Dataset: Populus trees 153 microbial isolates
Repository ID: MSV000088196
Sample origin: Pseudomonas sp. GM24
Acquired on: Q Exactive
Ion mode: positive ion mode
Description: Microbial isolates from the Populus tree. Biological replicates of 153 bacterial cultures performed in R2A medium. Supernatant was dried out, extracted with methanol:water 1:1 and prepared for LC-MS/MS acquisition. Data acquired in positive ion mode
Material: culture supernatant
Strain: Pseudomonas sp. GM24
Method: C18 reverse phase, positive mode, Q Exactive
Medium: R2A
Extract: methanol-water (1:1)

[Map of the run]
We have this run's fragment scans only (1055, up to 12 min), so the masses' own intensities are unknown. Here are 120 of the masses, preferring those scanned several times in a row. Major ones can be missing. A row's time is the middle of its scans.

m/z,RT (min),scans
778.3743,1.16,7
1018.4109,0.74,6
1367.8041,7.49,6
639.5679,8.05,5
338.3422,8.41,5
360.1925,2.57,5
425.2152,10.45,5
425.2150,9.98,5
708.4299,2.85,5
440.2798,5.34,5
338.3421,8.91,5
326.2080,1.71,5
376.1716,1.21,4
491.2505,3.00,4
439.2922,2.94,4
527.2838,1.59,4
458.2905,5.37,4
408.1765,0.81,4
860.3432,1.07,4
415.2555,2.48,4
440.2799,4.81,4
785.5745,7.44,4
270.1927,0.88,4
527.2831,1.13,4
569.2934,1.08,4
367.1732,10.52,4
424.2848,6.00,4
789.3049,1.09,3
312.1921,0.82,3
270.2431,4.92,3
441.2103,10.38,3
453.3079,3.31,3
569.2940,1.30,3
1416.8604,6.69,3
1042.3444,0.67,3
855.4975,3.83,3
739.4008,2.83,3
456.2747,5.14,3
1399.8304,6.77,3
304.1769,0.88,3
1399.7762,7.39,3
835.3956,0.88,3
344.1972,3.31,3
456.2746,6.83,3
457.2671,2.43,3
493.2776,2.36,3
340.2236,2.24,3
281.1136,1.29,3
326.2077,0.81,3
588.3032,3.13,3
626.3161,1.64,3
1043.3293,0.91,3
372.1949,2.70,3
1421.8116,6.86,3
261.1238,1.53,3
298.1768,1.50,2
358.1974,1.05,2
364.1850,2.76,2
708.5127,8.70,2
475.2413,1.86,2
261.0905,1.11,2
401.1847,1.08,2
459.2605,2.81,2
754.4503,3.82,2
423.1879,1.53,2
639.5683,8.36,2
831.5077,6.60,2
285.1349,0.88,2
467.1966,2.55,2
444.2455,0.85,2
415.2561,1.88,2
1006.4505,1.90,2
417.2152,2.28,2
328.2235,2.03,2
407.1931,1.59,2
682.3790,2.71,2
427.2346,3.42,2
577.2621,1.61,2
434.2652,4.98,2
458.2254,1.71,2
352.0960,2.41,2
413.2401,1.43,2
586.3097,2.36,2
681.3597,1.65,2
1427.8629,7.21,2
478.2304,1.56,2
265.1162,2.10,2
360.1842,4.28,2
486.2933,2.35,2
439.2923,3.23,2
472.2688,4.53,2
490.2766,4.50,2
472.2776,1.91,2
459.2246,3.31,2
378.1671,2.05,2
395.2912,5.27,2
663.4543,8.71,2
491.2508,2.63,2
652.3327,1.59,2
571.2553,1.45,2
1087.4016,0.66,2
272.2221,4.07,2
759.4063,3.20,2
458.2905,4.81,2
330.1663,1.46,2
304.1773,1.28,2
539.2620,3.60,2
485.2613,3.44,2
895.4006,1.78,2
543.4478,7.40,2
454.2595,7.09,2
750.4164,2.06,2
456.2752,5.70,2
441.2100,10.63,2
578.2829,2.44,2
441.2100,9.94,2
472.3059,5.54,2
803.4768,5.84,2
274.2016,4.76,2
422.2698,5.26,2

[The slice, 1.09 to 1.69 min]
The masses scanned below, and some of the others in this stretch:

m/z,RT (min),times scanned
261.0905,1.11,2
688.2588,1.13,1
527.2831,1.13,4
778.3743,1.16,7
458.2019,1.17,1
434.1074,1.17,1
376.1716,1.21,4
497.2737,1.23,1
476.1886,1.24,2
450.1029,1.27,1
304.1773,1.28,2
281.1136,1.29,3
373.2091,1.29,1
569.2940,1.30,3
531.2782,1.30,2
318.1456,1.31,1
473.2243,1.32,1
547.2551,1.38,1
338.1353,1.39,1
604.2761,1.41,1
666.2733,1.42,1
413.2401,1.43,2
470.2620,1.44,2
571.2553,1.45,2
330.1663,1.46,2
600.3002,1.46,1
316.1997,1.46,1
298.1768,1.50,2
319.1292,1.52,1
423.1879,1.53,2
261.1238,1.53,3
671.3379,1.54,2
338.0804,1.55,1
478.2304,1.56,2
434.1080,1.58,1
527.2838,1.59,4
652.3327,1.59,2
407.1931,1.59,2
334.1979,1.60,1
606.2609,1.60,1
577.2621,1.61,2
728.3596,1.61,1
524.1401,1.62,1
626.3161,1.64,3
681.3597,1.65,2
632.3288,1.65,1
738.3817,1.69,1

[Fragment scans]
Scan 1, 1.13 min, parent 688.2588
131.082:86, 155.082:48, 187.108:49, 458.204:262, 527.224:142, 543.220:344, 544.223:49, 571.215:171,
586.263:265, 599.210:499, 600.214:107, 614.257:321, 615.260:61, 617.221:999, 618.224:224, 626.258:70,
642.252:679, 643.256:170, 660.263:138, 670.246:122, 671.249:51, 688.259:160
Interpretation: The ion is best explained as C31H39FN7O8S+.
Fragment ions:
  131.082: C5H11N2O2+
  155.082: C7H11N2O2+
  187.108: C8H15N2O3+
  571.215: C27H32FN6O5S+
  614.257: C29H37FN7O5S+ loss of C2H2O3
  626.258: C30H37FN7O5S+ loss of CH2O3
  642.252: C30H37FN7O6S+ loss of CH2O2
  660.263: C30H39FN7O7S+ loss of CO
  670.246: C31H37FN7O7S+ loss of H2O
  688.259: precursor

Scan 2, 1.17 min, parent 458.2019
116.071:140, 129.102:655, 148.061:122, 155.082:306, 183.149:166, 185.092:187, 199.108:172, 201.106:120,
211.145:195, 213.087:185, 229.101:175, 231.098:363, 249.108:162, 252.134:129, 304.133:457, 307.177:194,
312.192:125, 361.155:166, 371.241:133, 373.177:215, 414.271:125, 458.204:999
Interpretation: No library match. No confident formula. By mass alone: 155.082 C7H11N2O2+, 148.061 C5H10NO4+, 129.102 C6H13N2O+, 116.071 C5H10NO2+.

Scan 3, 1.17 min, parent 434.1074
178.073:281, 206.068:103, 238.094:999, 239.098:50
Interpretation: Ion C14H21N5O9P+, likely [M+H]+ of C14H20N5O9P; structure open.
Fragment ions:
  178.073: C7H8N5O+
  206.068: C8H8N5O2+
  238.094: C9H12N5O3+
Chance of each structure for C14H20N5O9P [M+H]+:
  20% COC(=O)C(C)Nc1nc2c(ncn2C2CC(O)C(COP(=O)(O)O)O2)c(=O)[nH]1 (in silico)
  80% none of these

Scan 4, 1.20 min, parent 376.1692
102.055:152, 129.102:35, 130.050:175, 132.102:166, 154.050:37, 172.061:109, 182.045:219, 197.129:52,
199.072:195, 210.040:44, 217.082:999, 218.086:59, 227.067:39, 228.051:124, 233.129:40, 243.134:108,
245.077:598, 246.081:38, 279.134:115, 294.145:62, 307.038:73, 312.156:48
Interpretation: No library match. Ranked ion formulas (unconfirmed): C13H27N3NaO8+, score 0.19. By mass alone: 172.061 C7H10NO4+, 132.102 C6H14NO2+, 130.050 C5H8NO3+, 102.055 C4H8NO2+.

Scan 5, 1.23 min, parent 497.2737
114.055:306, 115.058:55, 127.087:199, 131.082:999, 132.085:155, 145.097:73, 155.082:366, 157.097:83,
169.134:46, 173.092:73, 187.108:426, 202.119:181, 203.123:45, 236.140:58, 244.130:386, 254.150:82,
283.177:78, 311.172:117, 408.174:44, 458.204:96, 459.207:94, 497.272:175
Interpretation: [M+H]+ of C22H36N6O7; a weak lead is CC(NC(=O)C1CCCN1C(=O)CNC(=O)C(NC(=O)C1CCCN1C(=O)CN)C(C)C)C(=O)O or something close to it. Class: Polypeptides. A better scan would help confirm this.
Fragment ions:
  114.055: C5H8NO2+
  127.087: C6H11N2O+
  131.082: C5H11N2O2+
  145.097: C6H13N2O2+
  155.082: C7H11N2O2+
  157.097: C7H13N2O2+
  169.134: C9H17N2O+
  173.092: C7H13N2O3+
  187.108: C8H15N2O3+
  202.119: C8H16N3O3+
  236.140: C12H18N3O2+
  244.130: C10H18N3O4+
  254.150: C12H20N3O3+
  283.177: C13H23N4O3+
  311.172: C14H23N4O4+
  497.272: precursor

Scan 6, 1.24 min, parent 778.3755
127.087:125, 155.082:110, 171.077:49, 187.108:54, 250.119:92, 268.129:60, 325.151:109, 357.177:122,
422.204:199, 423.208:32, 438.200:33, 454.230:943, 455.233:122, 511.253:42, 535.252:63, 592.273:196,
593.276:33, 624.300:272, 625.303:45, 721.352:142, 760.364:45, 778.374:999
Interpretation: Ion C34H52N9O12+, likely [M+H]+ of C34H51N9O12; structure open.
Fragment ions:
  127.087: C6H11N2O+
  155.082: C7H11N2O2+
  171.077: C7H11N2O3+
  187.108: C8H15N2O3+
  250.119: C12H16N3O3+
  268.129: C12H18N3O4+
  592.273: C26H38N7O9+
  624.300: C27H42N7O10+
  721.352: C32H49N8O11+ loss of C2H3NO
  760.364: C34H50N9O11+ loss of H2O
  778.374: precursor
Chance of each structure for C34H51N9O12 [M+H]+:
  12% CC(NC(=O)C1CCCN1C(=O)CNC(=O)C1CC(O)CN1C(=O)C1CCCN1C(=O)CNC(=O)C1CC(O)CN1C(=O)C1CCCN1C(=O)CN)C(=O)O (in silico)
  88% none of these

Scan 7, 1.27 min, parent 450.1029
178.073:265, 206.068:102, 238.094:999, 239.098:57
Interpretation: Composition C14H21N5O10P+; not identified further.
Fragment ions:
  178.073: C7H8N5O+
  206.068: C8H8N5O2+
  238.094: C9H12N5O3+

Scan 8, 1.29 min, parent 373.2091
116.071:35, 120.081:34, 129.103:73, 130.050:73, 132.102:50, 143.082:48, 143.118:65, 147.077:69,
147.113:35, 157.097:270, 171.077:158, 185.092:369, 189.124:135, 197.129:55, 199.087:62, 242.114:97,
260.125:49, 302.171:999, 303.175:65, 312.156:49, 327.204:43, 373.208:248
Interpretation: Ion C16H29N4O6+, likely [M+H]+ of C16H28N4O6; structure open.
Fragment ions:
  129.103: C6H13N2O+
  130.050: C5H8NO3+
  132.102: C6H14NO2+
  143.082: C6H11N2O2+
  143.118: C7H15N2O+
  147.077: C5H11N2O3+
  157.097: C7H13N2O2+
  171.077: C7H11N2O3+
  185.092: C8H13N2O3+
  189.124: C8H17N2O3+
  197.129: C10H17N2O2+
  199.087: C12H11N2O+
  242.114: C10H16N3O4+
  260.125: C10H18N3O5+
  302.171: C13H24N3O5+ loss of C3H5NO
  312.156: C14H22N3O5+ loss of C2H7NO
  327.204: C15H27N4O4+ loss of CH2O2
  373.208: precursor

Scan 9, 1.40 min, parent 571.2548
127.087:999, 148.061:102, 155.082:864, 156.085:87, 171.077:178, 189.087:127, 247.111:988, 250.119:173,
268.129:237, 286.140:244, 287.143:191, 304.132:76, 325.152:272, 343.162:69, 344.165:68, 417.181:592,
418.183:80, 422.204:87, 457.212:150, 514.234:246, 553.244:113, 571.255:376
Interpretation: Ion C24H39N6O8S+, likely [M+H]+ of C24H38N6O8S; structure open.
Fragment ions:
  127.087: C6H11N2O+
  148.061: C5H10NO4+
  155.082: C7H11N2O2+
  171.077: C7H11N2O3+
  189.087: C7H13N2O4+
  250.119: C12H16N3O3+
  268.129: C12H18N3O4+
  286.140: C12H20N3O5+
  304.132: C12H22N3O4S+
  325.152: C14H21N4O5+
  343.162: C14H23N4O6+
  417.181: C17H29N4O6S+
  422.204: C19H28N5O6+
  457.212: C20H33N4O6S+
  514.234: C22H36N5O7S+ loss of C2H3NO
  553.244: C24H37N6O7S+ loss of H2O
  571.255: precursor
Chance of each structure for C24H38N6O8S [M+H]+:
  12% CSCCC(NC(=O)C1CCCN1C(=O)CNC(=O)C1CC(O)CN1C(=O)C1CCCN1C(=O)CN)C(=O)O (in silico)
  88% none of these

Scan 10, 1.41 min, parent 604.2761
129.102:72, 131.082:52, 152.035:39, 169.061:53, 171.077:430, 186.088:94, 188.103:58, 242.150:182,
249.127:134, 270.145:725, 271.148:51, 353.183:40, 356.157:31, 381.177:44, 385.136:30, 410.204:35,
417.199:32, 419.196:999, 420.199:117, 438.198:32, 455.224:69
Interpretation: Ion C24H42N7O9S+, likely [M+H]+ of C24H41N7O9S; structure open. Class: Carboxylic acids and derivatives.
Fragment ions:
  129.102: C6H13N2O+
  131.082: C5H11N2O2+
  169.061: C7H9N2O3+
  171.077: C7H11N2O3+
  186.088: C7H12N3O3+
  188.103: C7H14N3O3+
  242.150: C11H20N3O3+
  270.145: C12H20N3O4+
  353.183: C16H25N4O5+
  381.177: C17H25N4O6+
  419.196: C17H31N4O6S+
Chance of each structure for C24H41N7O9S [M+H]+:
  19% CSCCC(NC(=O)C(NC(=O)CNC(=O)C1CC(O)CN1C(=O)C(CCC(N)=O)NC(=O)CN)C(C)C)C(=O)O (in silico)
  81% none of these

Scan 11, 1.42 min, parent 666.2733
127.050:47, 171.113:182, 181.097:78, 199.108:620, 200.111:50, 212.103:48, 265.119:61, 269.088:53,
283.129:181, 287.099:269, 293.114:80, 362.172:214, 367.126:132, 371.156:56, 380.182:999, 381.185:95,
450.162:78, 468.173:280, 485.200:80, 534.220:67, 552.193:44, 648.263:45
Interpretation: Ion C28H40N7O12+, likely [M+H]+ of C28H39N7O12; structure open.
Fragment ions:
  127.050: C5H7N2O2+
  171.113: C8H15N2O2+
  181.097: C9H13N2O2+
  199.108: C9H15N2O3+
  212.103: C9H14N3O3+
  265.119: C13H17N2O4+
  283.129: C13H19N2O5+
  287.099: C10H15N4O6+
  367.126: C15H19N4O7+
  468.173: C19H26N5O9+
  485.200: C19H29N6O9+
  534.220: C24H32N5O9+
  552.193: C23H30N5O11+
  648.263: C28H38N7O11+ loss of H2O

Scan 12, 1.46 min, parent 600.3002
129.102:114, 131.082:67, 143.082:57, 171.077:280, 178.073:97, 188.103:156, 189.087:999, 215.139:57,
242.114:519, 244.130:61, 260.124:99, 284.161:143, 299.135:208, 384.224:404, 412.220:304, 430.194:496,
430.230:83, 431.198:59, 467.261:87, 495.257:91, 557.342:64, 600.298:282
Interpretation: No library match. No confident formula. By mass alone: 171.077 C7H11N2O3+, 143.082 C6H11N2O2+, 131.082 C5H11N2O2+, 129.102 C6H13N2O+.

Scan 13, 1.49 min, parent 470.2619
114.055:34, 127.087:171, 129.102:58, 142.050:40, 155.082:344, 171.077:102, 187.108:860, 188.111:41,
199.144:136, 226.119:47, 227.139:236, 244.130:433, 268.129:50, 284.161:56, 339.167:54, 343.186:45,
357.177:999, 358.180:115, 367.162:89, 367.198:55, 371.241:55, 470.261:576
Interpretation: Ion C21H36N5O7+, likely [M+H]+ of C21H35N5O7; structure open.
Fragment ions:
  127.087: C6H11N2O+
  129.102: C6H13N2O+
  155.082: C7H11N2O2+
  171.077: C7H11N2O3+
  187.108: C8H15N2O3+
  199.144: C10H19N2O2+
  226.119: C10H16N3O3+
  227.139: C11H19N2O3+
  244.130: C10H18N3O4+
  268.129: C12H18N3O4+
  284.161: C13H22N3O4+
  339.167: C15H23N4O5+
  357.177: C15H25N4O6+
  367.162: C16H23N4O6+
  367.198: C17H27N4O5+
  470.261: precursor

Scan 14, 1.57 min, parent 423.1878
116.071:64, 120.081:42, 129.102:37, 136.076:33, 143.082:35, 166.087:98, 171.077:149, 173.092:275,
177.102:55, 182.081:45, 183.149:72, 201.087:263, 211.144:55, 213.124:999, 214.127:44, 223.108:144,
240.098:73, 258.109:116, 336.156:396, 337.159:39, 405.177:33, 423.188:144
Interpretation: Ion C19H27N4O7+, likely [M+H]+ of C19H26N4O7; structure open.
Fragment ions:
  116.071: C5H10NO2+
  120.081: C8H10N+
  166.087: C9H12NO2+
  171.077: C7H11N2O3+
  173.092: C7H13N2O3+
  177.102: C10H13N2O+
  182.081: C9H12NO3+
  183.149: C10H19N2O+
  201.087: C8H13N2O4+
  211.144: C11H19N2O2+
  213.124: C10H17N2O3+
  223.108: C11H15N2O3+
  240.098: C10H14N3O4+
  258.109: C10H16N3O5+
  336.156: C16H22N3O5+ loss of C3H5NO2
  423.188: precursor

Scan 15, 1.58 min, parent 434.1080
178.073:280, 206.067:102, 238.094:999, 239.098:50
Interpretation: Ion C14H21N5O9P+, likely [M+H]+ of C14H20N5O9P; structure open.
Fragment ions:
  178.073: C7H8N5O+
  206.067: C8H8N5O2+
  238.094: C9H12N5O3+
Chance of each structure for C14H20N5O9P [M+H]+:
  20% COC(=O)C(C)Nc1nc2c(ncn2C2CC(O)C(COP(=O)(O)O)O2)c(=O)[nH]1 (in silico)
  80% none of these

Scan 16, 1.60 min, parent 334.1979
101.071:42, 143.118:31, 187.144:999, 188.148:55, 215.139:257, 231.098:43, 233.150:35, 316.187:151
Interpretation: Ion C14H28N3O6+, likely [M+H]+ of C14H27N3O6; structure open. Class: Polypeptides.
Fragment ions:
  101.071: C4H9N2O+
  187.144: C9H19N2O2+
  215.139: C10H19N2O3+
  231.098: C9H15N2O5+
  316.187: C14H26N3O5+ loss of H2O
Chance of each structure for C14H27N3O6 [M+H]+:
  19% Thr-Leu-Thr, CC(C)CC(NC(=O)C(N)C(C)O)C(=O)NC(C(=O)O)C(C)O
  11% Thr-Ile-Thr, CCC(C)C(NC(=O)C(N)C(C)O)C(=O)NC(C(=O)O)C(C)O
  70% none of these

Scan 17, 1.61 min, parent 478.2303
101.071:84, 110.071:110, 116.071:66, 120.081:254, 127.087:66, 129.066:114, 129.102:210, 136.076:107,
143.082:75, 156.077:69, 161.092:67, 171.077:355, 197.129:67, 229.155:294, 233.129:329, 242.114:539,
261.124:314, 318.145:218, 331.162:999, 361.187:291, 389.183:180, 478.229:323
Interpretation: Ion C22H32N5O7+, likely [M+H]+ of C22H31N5O7; structure open.
Fragment ions:
  101.071: C4H9N2O+
  110.071: C5H8N3+
  116.071: C5H10NO2+
  120.081: C8H10N+
  127.087: C6H11N2O+
  129.066: C5H9N2O2+
  129.102: C6H13N2O+
  136.076: C8H10NO+
  143.082: C6H11N2O2+
  156.077: C6H10N3O2+
  161.092: C6H13N2O3+
  171.077: C7H11N2O3+
  197.129: C10H17N2O2+
  229.155: C11H21N2O3+
  233.129: C13H17N2O2+
  242.114: C10H16N3O4+
  261.124: C14H17N2O3+
  318.145: C16H20N3O4+
  331.162: C13H23N4O6+
  361.187: C18H25N4O4+
  389.183: C19H25N4O5+ loss of C3H7NO2
  478.229: precursor

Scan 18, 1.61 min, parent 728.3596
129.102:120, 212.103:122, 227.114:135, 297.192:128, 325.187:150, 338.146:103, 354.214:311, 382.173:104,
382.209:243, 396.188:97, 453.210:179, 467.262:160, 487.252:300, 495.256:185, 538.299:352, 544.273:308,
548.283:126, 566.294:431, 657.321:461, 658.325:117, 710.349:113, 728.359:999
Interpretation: Formula only (level 4): C39H46FN7O6, [M+H]+.
Fragment ions:
  129.102: C6H13N2O+
  227.114: C9H15N4O3+
  297.192: C14H25N4O3+
  325.187: C15H25N4O4+
  338.146: C14H20N5O5+
  453.210: C28H26FN4O+
  487.252: C29H32FN4O2+
  710.349: C39H45FN7O5+ loss of H2O
  728.359: precursor

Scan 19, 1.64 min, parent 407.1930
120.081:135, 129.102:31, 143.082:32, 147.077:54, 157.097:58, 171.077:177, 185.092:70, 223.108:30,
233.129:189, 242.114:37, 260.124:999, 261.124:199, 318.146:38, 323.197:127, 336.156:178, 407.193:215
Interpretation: Ion C19H27N4O6+, likely [M+H]+ of C19H26N4O6; structure open.
Fragment ions:
  120.081: C8H10N+
  147.077: C5H11N2O3+
  157.097: C7H13N2O2+
  171.077: C7H11N2O3+
  185.092: C8H13N2O3+
  233.129: C13H17N2O2+
  260.124: C10H18N3O5+
  261.124: C14H17N2O3+
  323.197: C17H27N2O4+ loss of C2N2O2
  336.156: C16H22N3O5+ loss of C3H5NO
  407.193: precursor

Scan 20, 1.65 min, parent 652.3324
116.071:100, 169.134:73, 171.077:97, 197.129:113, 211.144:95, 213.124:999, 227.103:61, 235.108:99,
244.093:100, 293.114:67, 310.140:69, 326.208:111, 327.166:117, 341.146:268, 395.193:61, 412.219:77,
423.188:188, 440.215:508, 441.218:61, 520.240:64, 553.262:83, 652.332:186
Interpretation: Ion C29H46N7O10+, likely [M+H]+ of C29H45N7O10; structure open.
Fragment ions:
  116.071: C5H10NO2+
  169.134: C9H17N2O+
  171.077: C7H11N2O3+
  197.129: C10H17N2O2+
  211.144: C11H19N2O2+
  213.124: C10H17N2O3+
  227.103: C10H15N2O4+
  235.108: C12H15N2O3+
  244.093: C9H14N3O5+
  293.114: C14H17N2O5+
  310.140: C14H20N3O5+
  326.208: C16H28N3O4+
  341.146: C14H21N4O6+
  423.188: C19H27N4O7+
  440.215: C19H30N5O7+
  520.240: C24H34N5O8+
  553.262: C24H37N6O9+ loss of C5H9NO
  652.332: precursor

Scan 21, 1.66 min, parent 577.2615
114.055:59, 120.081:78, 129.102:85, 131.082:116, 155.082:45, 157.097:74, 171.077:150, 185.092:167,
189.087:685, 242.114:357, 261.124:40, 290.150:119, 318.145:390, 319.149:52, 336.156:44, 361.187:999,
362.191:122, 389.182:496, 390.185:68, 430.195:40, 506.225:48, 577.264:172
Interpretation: Ion C26H37N6O9+, likely [M+H]+ of C26H36N6O9; structure open.
Fragment ions:
  114.055: C5H8NO2+
  120.081: C8H10N+
  129.102: C6H13N2O+
  131.082: C5H11N2O2+
  155.082: C7H11N2O2+
  157.097: C7H13N2O2+
  171.077: C7H11N2O3+
  185.092: C8H13N2O3+
  189.087: C7H13N2O4+
  242.114: C10H16N3O4+
  290.150: C15H20N3O3+
  318.145: C16H20N3O4+
  336.156: C16H22N3O5+
  430.195: C17H28N5O8+
  506.225: C23H32N5O8+ loss of C3H5NO
  577.264: precursor

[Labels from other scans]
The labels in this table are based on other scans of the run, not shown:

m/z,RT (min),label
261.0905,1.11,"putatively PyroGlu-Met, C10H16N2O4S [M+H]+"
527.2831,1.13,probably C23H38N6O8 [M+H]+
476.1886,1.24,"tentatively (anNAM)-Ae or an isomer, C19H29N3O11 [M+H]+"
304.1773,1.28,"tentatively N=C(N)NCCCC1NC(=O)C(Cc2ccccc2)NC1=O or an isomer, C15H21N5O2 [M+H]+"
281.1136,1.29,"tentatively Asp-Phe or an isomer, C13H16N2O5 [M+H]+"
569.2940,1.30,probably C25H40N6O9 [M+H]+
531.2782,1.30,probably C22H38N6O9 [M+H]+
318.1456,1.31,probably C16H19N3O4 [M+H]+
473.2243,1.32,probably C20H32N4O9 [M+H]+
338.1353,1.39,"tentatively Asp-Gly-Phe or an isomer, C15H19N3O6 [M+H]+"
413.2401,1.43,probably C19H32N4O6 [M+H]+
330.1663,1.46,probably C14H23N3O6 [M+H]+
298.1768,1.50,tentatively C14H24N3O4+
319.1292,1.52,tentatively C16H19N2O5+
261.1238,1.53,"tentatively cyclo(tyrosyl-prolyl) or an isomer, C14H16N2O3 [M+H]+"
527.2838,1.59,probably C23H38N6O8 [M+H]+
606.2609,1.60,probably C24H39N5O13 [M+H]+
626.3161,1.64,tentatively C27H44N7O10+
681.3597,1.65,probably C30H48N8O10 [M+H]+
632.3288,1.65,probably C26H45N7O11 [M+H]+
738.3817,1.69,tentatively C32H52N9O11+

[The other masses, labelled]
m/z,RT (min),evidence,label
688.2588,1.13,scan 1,C31H39FN7O8S+
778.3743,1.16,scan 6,probably C34H51N9O12 [M+H]+
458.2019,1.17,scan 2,unlabelled
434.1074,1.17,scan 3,probably C14H20N5O9P [M+H]+
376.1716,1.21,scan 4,unlabelled
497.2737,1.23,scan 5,"tentatively CC(NC(=O)C1CCCN1C(=O)CNC(=O)C(NC(=O)C1CCCN1C(=O)CN)C(C)C)C(=O)O or an isomer, C22H36N6O7 [M+H]+"
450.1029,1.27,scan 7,C14H21N5O10P+
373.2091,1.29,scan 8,probably C16H28N4O6 [M+H]+
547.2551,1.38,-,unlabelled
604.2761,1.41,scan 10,probably C24H41N7O9S [M+H]+
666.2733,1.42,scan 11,probably C28H39N7O12 [M+H]+
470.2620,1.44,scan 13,probably C21H35N5O7 [M+H]+
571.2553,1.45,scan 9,probably C24H38N6O8S [M+H]+
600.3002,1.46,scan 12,unlabelled
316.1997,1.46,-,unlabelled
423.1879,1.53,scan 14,probably C19H26N4O7 [M+H]+
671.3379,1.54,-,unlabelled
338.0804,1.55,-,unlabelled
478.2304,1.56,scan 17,probably C22H31N5O7 [M+H]+
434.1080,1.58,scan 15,probably C14H20N5O9P [M+H]+
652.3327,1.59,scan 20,probably C29H45N7O10 [M+H]+
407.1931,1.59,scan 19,probably C19H26N4O6 [M+H]+
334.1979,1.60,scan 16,probably C14H27N3O6 [M+H]+
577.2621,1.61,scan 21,probably C26H36N6O9 [M+H]+
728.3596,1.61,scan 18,probably C39H46FN7O6 [M+H]+
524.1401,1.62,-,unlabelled